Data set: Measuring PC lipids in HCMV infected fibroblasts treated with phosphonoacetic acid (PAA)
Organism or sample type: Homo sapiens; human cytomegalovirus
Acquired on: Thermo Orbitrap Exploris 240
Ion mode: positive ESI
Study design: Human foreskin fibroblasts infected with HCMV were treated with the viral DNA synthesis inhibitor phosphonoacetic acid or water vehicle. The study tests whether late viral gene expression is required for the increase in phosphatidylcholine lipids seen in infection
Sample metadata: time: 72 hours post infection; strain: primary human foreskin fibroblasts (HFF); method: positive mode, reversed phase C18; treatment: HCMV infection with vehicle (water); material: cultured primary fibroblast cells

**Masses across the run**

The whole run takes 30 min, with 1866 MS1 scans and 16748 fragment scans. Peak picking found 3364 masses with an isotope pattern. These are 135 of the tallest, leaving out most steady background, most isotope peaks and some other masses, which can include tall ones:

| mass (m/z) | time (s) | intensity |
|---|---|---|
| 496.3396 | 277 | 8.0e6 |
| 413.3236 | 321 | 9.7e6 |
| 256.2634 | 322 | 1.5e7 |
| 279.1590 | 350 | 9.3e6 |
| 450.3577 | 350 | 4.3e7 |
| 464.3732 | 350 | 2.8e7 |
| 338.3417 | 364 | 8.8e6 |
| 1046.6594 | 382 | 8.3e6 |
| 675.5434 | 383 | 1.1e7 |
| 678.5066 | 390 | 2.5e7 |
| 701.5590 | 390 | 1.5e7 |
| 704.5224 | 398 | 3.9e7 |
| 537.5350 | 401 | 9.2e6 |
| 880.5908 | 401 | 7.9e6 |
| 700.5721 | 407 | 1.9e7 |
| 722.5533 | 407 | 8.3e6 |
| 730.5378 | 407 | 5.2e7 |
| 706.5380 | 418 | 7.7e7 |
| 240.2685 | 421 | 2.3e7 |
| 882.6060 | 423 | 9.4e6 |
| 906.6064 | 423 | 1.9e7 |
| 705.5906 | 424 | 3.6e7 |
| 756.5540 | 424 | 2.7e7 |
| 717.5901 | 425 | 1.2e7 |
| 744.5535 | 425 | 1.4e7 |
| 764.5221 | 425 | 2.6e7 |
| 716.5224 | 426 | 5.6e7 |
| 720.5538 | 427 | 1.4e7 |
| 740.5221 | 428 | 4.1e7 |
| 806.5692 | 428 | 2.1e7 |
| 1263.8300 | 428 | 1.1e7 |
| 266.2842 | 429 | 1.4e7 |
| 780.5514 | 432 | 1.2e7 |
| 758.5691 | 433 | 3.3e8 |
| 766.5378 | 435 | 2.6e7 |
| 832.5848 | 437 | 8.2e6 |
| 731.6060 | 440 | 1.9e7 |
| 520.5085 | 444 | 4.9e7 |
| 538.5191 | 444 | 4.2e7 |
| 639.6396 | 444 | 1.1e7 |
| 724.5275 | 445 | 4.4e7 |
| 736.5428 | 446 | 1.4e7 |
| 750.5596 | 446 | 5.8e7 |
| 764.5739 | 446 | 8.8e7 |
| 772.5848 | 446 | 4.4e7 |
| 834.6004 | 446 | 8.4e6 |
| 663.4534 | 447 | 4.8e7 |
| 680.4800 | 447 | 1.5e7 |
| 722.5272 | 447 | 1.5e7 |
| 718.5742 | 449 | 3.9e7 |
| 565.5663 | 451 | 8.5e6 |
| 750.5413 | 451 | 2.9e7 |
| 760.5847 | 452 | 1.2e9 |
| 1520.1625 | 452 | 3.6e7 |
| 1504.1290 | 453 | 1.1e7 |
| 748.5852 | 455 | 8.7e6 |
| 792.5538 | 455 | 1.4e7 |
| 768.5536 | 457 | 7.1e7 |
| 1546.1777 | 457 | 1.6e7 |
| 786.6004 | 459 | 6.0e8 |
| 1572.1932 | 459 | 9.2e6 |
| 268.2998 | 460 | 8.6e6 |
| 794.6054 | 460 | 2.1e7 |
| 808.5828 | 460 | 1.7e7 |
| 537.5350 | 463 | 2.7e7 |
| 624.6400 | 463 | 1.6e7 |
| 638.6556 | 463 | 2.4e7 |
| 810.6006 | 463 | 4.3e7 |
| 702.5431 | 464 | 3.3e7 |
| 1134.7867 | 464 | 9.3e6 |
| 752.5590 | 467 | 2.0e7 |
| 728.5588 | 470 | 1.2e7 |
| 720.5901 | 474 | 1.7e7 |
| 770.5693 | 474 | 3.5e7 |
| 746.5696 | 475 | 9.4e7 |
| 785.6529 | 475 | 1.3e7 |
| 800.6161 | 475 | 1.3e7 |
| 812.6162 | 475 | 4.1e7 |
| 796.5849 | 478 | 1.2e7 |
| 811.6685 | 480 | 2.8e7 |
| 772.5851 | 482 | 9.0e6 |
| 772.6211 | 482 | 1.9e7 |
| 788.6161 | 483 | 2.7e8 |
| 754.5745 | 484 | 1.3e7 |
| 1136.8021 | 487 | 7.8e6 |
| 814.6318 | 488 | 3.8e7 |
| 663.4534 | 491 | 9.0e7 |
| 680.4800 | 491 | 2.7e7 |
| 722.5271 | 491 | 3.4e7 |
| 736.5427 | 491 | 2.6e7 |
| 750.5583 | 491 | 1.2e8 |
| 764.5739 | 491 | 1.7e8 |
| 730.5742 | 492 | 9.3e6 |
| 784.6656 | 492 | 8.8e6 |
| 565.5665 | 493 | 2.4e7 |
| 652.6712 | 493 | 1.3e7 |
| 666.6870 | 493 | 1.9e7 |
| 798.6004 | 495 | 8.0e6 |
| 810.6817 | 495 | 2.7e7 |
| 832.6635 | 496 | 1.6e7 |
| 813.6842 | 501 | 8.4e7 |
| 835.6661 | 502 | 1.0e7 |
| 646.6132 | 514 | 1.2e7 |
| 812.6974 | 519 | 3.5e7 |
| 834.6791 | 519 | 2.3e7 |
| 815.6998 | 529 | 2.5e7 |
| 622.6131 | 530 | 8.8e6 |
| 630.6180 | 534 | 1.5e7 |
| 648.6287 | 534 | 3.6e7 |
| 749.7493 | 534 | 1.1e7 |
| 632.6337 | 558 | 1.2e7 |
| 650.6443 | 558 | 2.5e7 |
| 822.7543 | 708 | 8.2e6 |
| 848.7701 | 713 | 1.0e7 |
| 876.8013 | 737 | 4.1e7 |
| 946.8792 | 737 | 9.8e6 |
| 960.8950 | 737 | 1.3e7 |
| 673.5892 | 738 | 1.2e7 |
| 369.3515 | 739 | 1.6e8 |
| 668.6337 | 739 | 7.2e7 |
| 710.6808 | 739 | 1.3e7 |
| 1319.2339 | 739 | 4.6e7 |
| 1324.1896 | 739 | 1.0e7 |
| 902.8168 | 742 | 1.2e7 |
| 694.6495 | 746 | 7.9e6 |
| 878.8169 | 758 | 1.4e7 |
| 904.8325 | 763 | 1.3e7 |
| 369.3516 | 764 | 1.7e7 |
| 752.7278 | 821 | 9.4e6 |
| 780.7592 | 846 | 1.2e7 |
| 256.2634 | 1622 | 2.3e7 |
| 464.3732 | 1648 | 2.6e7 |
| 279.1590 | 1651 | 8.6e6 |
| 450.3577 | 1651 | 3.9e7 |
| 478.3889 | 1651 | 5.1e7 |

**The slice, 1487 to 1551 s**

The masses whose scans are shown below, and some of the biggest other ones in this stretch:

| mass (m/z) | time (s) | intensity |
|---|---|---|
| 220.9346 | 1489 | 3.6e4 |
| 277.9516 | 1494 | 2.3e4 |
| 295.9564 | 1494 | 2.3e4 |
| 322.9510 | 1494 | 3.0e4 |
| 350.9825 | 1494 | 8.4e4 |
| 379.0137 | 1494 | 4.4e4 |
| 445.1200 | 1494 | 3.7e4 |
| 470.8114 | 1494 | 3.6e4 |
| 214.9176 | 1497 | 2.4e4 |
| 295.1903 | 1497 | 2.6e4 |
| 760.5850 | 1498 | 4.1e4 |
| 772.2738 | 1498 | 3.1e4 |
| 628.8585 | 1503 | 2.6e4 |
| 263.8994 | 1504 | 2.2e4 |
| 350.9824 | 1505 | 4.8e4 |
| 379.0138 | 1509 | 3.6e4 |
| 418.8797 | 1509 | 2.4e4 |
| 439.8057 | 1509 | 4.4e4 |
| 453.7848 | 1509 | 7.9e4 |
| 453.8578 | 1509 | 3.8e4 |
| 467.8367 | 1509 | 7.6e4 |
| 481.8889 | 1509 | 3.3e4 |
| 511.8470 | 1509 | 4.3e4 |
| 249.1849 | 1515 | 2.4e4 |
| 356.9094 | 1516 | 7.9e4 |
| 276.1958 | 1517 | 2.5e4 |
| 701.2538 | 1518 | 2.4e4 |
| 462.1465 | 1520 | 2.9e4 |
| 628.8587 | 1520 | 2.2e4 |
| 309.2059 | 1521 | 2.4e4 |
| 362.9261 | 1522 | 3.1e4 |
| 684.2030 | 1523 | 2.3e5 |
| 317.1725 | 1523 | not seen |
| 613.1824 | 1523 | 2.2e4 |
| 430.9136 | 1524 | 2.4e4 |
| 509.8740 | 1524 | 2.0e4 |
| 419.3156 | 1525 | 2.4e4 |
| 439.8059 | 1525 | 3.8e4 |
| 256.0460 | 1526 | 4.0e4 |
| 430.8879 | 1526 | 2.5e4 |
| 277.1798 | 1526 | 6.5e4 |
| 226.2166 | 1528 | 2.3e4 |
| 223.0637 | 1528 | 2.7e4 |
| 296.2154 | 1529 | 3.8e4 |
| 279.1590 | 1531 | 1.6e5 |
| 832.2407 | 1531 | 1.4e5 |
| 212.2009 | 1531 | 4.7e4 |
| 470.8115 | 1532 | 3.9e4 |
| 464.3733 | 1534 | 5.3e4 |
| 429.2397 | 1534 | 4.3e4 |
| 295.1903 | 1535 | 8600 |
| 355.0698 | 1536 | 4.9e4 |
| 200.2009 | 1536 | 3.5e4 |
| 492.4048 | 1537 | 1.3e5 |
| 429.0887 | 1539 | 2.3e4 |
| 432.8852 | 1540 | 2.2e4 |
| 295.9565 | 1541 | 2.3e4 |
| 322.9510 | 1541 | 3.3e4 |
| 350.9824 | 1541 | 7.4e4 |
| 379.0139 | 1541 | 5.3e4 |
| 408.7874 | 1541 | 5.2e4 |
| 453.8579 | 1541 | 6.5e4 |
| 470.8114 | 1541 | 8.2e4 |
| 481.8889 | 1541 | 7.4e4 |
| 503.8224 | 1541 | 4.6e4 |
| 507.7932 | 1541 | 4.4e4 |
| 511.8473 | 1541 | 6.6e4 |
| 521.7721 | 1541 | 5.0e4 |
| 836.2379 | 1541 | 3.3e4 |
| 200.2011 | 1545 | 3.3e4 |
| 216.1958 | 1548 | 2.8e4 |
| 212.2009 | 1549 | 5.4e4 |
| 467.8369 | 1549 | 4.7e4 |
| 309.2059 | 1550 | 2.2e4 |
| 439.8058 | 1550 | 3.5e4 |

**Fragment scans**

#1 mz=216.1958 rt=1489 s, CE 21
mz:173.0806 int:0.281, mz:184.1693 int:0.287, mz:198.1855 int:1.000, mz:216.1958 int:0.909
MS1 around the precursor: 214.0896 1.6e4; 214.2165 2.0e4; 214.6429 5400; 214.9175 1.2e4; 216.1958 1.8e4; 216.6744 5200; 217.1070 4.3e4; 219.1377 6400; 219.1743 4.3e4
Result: C12H26NO2+; most likely C12H25NO2 as [M+H]+. No structure assigned. (p = 0.90).
Annotated peaks: m/z 184.1693 C11H22NO+ (loss of CH4O); m/z 198.1855 C12H24NO+ (loss of H2O); m/z 216.1958 C12H26NO2+ (precursor)

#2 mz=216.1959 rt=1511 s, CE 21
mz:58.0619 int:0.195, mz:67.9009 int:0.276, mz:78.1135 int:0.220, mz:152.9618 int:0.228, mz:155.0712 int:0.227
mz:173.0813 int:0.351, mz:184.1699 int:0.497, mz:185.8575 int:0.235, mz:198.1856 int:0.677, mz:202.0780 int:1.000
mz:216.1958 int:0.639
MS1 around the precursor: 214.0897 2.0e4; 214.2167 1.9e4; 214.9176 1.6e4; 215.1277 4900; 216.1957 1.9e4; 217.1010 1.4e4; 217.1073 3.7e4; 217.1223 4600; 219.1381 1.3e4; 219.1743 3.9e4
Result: Best ion formula, uncertain: C12H26NO2+. Much of the strong signal is not assigned to this ion.

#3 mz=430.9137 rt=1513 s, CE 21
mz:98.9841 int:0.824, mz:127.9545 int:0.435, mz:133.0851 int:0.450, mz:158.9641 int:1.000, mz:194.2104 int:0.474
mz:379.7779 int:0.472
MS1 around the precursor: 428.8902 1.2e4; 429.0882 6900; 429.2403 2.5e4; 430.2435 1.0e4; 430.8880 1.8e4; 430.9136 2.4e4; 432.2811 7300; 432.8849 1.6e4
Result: Reads as salt cluster ion. (p = 0.65) The spectrum may be mixed.

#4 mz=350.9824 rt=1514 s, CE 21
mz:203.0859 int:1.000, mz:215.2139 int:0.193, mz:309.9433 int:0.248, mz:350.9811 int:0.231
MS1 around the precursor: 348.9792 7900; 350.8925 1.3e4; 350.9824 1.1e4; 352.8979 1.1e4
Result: Reads as inorganic or metal-containing ion. This scan alone may not settle the call. (p = 0.78) The spectrum may be mixed.

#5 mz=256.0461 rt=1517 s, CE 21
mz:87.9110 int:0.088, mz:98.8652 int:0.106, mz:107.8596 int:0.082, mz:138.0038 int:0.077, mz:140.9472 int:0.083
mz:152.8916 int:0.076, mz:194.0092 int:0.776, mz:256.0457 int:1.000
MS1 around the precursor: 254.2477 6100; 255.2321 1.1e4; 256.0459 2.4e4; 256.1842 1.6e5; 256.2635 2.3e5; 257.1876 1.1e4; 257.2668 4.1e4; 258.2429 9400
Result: Candidate ion formulas, none certain: C11H14NO2S2+ 0.33. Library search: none. The spectrum may be mixed.

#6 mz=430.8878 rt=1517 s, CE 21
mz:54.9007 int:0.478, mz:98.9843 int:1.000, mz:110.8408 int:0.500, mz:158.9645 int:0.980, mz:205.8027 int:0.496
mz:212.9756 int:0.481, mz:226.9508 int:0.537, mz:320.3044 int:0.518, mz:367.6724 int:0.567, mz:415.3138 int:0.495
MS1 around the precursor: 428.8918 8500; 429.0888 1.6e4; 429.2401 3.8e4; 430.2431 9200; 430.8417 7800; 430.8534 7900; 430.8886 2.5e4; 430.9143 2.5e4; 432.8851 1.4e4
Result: Reads as inorganic or metal-containing ion. (p = 0.65) The spectrum may be mixed.

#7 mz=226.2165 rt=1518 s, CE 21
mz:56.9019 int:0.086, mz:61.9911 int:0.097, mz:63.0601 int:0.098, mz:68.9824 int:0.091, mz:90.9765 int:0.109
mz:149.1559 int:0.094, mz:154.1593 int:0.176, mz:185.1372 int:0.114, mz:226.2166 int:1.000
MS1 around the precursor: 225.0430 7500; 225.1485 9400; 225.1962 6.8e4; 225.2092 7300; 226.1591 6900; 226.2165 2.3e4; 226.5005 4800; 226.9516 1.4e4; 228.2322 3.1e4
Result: The ion is C14H28NO+. This scan alone may not settle the call.

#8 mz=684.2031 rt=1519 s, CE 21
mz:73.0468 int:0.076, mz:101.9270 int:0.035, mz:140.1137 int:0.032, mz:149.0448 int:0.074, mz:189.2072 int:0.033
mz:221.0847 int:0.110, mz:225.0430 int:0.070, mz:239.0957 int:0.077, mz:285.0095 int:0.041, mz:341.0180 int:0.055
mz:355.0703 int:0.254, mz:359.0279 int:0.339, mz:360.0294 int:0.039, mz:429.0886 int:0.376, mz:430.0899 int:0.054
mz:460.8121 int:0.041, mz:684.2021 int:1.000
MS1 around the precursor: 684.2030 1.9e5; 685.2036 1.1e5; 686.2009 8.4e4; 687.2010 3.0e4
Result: Reads as siloxane background ion. (p = 0.95)

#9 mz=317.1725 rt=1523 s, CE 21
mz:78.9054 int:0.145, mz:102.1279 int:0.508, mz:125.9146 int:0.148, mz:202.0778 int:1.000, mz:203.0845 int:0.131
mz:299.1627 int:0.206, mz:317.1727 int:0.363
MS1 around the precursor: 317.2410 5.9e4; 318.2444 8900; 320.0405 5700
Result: Neutral losses: H2O to 299.1627. No formula scored well. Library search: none.

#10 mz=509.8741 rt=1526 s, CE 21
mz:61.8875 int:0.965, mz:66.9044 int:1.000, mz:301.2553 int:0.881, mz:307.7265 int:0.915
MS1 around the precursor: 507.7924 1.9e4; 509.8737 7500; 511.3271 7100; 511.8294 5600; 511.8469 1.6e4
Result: Reads as inorganic or metal-containing ion. (p = 0.65)

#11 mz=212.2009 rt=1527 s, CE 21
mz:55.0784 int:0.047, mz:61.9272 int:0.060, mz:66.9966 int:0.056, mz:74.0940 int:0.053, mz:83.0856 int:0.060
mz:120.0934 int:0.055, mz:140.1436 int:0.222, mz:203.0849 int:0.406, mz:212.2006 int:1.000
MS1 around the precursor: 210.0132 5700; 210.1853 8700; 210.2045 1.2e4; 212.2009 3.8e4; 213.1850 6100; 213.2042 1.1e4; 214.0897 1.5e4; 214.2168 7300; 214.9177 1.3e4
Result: Best ion formula, uncertain: C13H26NO+. This scan alone may not settle the call.

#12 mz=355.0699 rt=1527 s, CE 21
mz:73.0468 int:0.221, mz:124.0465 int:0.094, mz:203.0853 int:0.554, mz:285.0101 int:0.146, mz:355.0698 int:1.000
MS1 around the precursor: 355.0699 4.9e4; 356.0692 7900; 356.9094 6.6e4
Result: Reads as siloxane background ion. This scan alone may not settle the call. (p = 0.93)

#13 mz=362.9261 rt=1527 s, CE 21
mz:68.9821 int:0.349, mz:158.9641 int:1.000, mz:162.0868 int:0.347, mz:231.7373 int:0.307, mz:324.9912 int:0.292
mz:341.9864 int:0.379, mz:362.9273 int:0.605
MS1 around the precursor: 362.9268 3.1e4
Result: Reads as salt cluster ion. (p = 0.65)

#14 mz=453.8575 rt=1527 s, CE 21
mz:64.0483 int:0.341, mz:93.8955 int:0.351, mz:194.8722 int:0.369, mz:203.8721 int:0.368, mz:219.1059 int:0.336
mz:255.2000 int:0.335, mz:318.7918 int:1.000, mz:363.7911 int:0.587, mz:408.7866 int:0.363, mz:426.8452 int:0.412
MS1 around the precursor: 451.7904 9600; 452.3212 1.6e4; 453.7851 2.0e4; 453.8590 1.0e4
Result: Reads as inorganic or metal-containing ion. (p = 0.65) The spectrum may be mixed.

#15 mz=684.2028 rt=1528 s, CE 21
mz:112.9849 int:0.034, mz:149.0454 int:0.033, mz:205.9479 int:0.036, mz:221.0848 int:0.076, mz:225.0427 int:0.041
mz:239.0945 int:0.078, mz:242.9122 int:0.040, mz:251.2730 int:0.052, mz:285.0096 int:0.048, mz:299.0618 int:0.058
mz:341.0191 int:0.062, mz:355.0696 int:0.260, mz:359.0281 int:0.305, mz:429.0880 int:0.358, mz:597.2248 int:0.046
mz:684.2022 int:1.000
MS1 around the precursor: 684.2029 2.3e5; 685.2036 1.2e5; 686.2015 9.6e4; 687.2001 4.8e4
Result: Reads as siloxane background ion. (p = 0.95)

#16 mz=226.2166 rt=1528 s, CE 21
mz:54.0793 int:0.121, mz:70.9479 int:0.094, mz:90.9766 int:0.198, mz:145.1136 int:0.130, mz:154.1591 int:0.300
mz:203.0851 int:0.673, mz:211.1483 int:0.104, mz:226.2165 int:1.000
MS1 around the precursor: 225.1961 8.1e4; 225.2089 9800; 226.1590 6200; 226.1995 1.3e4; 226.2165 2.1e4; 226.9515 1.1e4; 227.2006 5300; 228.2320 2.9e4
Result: Best ion formula, uncertain: C14H28NO+. This scan alone may not settle the call.

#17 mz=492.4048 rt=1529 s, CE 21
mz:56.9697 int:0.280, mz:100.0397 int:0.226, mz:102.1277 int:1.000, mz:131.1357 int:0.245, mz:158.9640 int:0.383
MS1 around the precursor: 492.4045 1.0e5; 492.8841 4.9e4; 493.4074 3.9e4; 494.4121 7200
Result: [M+H]+ of C30H53NO4; a weak lead is CCCCCCNC(=O)CCC(C)C1CCC2C3C(O)CC4CC(O)CCC4(C)C3CC(O)C12C or something close to it. This scan alone may not settle the call. (p = 0.67).
Ranked candidates for C30H53NO4 [M+H]+: CCCCCCNC(=O)CCC(C)C1CCC2C3C(O)CC4CC(O)CCC4(C)C3CC(O)C12C 36%; CCCCCCNC(=O)CCC(C)C1CCC2C3C(O)C(O)C4CC(O)CCC4(C)C3CCC12C (in silico) 5%; not listed 59%
Annotated peaks: m/z 100.0397 C4H6NO2+; m/z 102.1277 C6H16N+

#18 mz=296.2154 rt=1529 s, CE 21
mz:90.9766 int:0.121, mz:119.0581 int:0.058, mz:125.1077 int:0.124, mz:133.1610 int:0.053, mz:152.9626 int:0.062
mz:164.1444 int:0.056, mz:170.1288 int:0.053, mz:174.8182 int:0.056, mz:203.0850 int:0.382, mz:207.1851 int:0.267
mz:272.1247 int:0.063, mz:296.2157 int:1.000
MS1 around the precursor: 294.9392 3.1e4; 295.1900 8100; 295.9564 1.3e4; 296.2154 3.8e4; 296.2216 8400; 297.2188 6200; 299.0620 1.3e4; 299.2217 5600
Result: No formula scored well. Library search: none.

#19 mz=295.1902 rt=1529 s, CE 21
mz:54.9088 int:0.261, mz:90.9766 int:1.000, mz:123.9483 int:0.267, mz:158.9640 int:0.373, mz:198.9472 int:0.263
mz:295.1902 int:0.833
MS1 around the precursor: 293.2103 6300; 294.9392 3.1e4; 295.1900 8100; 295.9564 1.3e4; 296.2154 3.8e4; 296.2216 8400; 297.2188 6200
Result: Best ion formula, uncertain: C17H27O4+. This ion alone may not settle the call. Much of the strong signal is not assigned to this ion. The spectrum may be mixed.

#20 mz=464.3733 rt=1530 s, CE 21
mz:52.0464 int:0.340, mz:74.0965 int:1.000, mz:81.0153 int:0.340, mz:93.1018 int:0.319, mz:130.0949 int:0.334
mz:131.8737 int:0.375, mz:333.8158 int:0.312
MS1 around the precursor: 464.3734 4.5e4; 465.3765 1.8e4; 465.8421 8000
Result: Best ion formula, uncertain: C28H50NO4+. Much of the strong signal is not assigned to this ion.

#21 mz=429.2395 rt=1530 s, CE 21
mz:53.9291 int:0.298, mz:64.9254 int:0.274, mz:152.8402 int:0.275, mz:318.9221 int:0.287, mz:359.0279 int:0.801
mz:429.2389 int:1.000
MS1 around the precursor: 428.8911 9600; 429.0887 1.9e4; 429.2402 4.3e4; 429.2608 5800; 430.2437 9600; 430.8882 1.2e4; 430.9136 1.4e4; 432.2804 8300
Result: Reads as siloxane background ion. This scan alone may not settle the call. (p = 0.93)

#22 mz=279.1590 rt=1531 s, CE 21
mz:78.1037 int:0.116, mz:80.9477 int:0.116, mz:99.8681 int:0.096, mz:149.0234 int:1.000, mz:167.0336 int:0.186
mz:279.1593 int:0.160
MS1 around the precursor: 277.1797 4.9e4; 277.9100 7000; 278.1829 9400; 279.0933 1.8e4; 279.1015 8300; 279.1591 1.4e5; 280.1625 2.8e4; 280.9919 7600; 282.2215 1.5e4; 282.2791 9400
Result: C16H23O4+; most likely C16H22O4 as [M+H]+. No structure assigned. (p = 0.71). Likely class: Benzene and substituted derivatives.
Ranked candidates for C16H22O4 [M+H]+: O=C1CCC2(CC1)OOC1(O2)C2CC3CC(C2)CC1C3 8%; Diisobutyl phthalate, CC(C)COC(=O)c1ccccc1C(=O)OCC(C)C 5%; Dibutyl phthalate, CCCCOC(=O)c1ccccc1C(=O)OCCCC 3%; not listed 84%
Annotated peaks: m/z 149.0234 C8H5O3+; m/z 167.0336 C8H7O4+; m/z 279.1593 C16H23O4+ (precursor)

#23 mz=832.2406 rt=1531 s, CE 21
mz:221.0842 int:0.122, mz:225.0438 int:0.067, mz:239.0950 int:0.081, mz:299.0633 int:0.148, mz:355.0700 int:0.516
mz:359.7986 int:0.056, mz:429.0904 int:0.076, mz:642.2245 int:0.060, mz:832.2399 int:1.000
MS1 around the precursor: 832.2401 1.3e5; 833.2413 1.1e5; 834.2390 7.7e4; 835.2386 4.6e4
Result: Reads as siloxane background ion. (p = 0.95)

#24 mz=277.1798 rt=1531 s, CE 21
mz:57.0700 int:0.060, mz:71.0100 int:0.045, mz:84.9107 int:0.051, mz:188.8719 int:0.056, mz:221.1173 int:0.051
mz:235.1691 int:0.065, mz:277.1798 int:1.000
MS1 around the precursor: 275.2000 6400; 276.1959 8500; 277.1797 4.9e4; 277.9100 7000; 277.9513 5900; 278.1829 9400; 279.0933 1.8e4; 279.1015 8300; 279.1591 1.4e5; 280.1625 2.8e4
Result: The ion is C17H25O3+. (p = 0.95).
Ranked candidates for C17H24O3 [M+H]+: 3,5-Di-tert-butyl-4-hydroxycinnamic acid, (E)-, CC(C)(C)c1cc(C=CC(=O)O)cc(C(C)(C)C)c1O 14%; 3-(2,5-ditert-butyl-4-hydroxyphenyl)prop-2-enoic acid, CC(C)(C)c1cc(C=CC(=O)O)c(C(C)(C)C)cc1O 3%; not listed 83%
Annotated peaks: m/z 57.0700 C4H9+; m/z 221.1173 C13H17O3+ (loss of C4H8); m/z 235.1691 C15H23O2+ (loss of C2H2O); m/z 277.1798 C17H25O3+ (precursor)

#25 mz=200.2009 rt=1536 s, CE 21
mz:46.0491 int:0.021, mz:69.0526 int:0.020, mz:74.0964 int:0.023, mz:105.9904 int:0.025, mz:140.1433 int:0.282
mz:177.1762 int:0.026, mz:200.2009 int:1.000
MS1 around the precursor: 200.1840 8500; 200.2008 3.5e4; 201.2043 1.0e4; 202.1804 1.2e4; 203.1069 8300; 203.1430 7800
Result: The ion is C12H26NO+. (p = 1.00).
Annotated peaks: m/z 74.0964 C4H12N+; m/z 140.1433 C9H18N+ (loss of C3H8O); m/z 200.2009 C12H26NO+ (precursor)

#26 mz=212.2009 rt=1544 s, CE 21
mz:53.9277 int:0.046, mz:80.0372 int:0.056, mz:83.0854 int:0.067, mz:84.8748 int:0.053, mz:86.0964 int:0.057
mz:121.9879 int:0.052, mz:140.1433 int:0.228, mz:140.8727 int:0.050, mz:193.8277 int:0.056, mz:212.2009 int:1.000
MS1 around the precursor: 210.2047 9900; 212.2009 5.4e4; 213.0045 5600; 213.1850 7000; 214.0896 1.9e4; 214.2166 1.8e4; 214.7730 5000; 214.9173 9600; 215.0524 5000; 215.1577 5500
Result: C13H26NO+; most likely C13H25NO as [M+H]+. No structure assigned. (p = 0.96).
Annotated peaks: m/z 83.0854 C6H11+; m/z 86.0964 C5H12N+; m/z 140.1433 C9H18N+ (loss of C4H8O); m/z 212.2009 C13H26NO+ (precursor)

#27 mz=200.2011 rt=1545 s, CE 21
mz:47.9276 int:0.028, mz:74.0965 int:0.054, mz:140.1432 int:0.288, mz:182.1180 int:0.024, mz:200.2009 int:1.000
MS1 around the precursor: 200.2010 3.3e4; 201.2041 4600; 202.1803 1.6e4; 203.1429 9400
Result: The ion is C12H26NO+. (p = 0.96).
Annotated peaks: m/z 74.0965 C4H12N+; m/z 140.1432 C9H18N+ (loss of C3H8O); m/z 200.2009 C12H26NO+ (precursor)

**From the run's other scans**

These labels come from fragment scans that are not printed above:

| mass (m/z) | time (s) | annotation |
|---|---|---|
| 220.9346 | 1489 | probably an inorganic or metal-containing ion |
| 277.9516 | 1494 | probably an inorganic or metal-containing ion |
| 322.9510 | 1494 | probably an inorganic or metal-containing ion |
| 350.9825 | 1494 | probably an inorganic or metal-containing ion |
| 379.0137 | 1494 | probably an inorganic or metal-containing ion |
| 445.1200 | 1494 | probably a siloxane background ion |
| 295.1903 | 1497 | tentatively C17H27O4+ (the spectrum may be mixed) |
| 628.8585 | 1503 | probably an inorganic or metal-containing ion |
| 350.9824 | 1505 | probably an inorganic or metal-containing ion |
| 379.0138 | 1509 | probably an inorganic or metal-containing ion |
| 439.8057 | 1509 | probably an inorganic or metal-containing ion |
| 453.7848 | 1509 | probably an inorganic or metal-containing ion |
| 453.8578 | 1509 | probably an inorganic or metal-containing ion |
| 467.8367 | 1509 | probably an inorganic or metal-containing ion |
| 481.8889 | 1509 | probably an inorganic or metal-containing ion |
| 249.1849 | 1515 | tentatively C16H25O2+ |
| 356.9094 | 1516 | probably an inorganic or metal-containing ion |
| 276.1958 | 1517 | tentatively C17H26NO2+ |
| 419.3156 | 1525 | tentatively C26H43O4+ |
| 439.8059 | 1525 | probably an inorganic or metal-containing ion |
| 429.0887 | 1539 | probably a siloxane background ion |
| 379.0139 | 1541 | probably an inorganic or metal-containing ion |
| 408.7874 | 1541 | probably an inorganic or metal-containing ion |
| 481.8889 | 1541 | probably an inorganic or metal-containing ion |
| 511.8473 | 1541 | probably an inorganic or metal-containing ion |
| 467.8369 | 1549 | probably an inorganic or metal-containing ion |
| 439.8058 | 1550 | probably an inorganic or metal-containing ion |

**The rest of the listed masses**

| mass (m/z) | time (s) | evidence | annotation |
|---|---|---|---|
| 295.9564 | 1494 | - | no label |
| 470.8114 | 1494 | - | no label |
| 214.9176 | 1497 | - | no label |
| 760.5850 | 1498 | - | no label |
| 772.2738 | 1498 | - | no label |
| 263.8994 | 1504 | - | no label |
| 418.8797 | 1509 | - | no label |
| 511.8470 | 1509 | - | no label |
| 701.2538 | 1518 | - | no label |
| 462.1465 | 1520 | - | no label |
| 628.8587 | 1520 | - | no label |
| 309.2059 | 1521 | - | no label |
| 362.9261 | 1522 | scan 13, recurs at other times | probably a salt cluster ion (perhaps background, or a peak's tail) |
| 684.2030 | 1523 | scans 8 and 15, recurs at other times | probably a siloxane background ion (perhaps background, or a peak's tail) |
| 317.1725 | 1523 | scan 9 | no label |
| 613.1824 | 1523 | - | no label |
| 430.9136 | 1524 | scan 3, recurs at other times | probably a salt cluster ion (perhaps background, or a peak's tail) |
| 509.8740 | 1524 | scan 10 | probably an inorganic or metal-containing ion |
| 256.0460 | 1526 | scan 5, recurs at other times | no label (perhaps background, or a peak's tail) |
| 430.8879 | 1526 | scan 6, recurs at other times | probably an inorganic or metal-containing ion (perhaps background, or a peak's tail) |
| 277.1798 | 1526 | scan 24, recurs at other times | C17H25O3+ (perhaps background, or a peak's tail) |
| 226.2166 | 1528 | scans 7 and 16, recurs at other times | probably C14H28NO+ (perhaps background, or a peak's tail) |
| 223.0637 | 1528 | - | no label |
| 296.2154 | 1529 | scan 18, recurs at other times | no label (perhaps background, or a peak's tail) |
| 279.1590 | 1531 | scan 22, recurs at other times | probably C16H22O4 [M+H]+ (perhaps background, or a peak's tail) |
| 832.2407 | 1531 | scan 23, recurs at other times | probably a siloxane background ion (perhaps background, or a peak's tail) |
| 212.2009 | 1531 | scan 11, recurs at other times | tentatively C13H26NO+ (perhaps background, or a peak's tail) |
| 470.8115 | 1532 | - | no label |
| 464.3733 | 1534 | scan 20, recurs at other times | tentatively C28H50NO4+ (the spectrum may be mixed) (perhaps background, or a peak's tail) |
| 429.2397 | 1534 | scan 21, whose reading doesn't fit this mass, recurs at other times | no label (perhaps background, or a peak's tail) |
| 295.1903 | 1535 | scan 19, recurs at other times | tentatively C17H27O4+ (the spectrum may be mixed) (perhaps background, or a peak's tail) |
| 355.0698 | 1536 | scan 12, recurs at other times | probably a siloxane background ion (perhaps background, or a peak's tail) |
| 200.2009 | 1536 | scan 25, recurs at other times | C12H26NO+ (perhaps background, or a peak's tail) |
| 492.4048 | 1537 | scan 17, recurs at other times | tentatively CCCCCCNC(=O)CCC(C)C1CCC2C3C(O)CC4CC(O)CCC4(C)C3CC(O)C12C or an isomer, C30H53NO4 [M+H]+ (perhaps background, or a peak's tail) |
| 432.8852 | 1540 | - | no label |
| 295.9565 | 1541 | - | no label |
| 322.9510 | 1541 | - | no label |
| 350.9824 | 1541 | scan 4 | probably an inorganic or metal-containing ion |
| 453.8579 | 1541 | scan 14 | probably an inorganic or metal-containing ion |
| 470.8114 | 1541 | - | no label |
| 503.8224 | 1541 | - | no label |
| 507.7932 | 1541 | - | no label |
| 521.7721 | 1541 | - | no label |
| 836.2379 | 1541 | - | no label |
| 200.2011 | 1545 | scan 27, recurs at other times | C12H26NO+ (perhaps background, or a peak's tail) |
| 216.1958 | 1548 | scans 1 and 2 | probably C12H25NO2 [M+H]+ |
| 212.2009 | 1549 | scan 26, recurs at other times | probably C13H25NO [M+H]+ (perhaps background, or a peak's tail) |
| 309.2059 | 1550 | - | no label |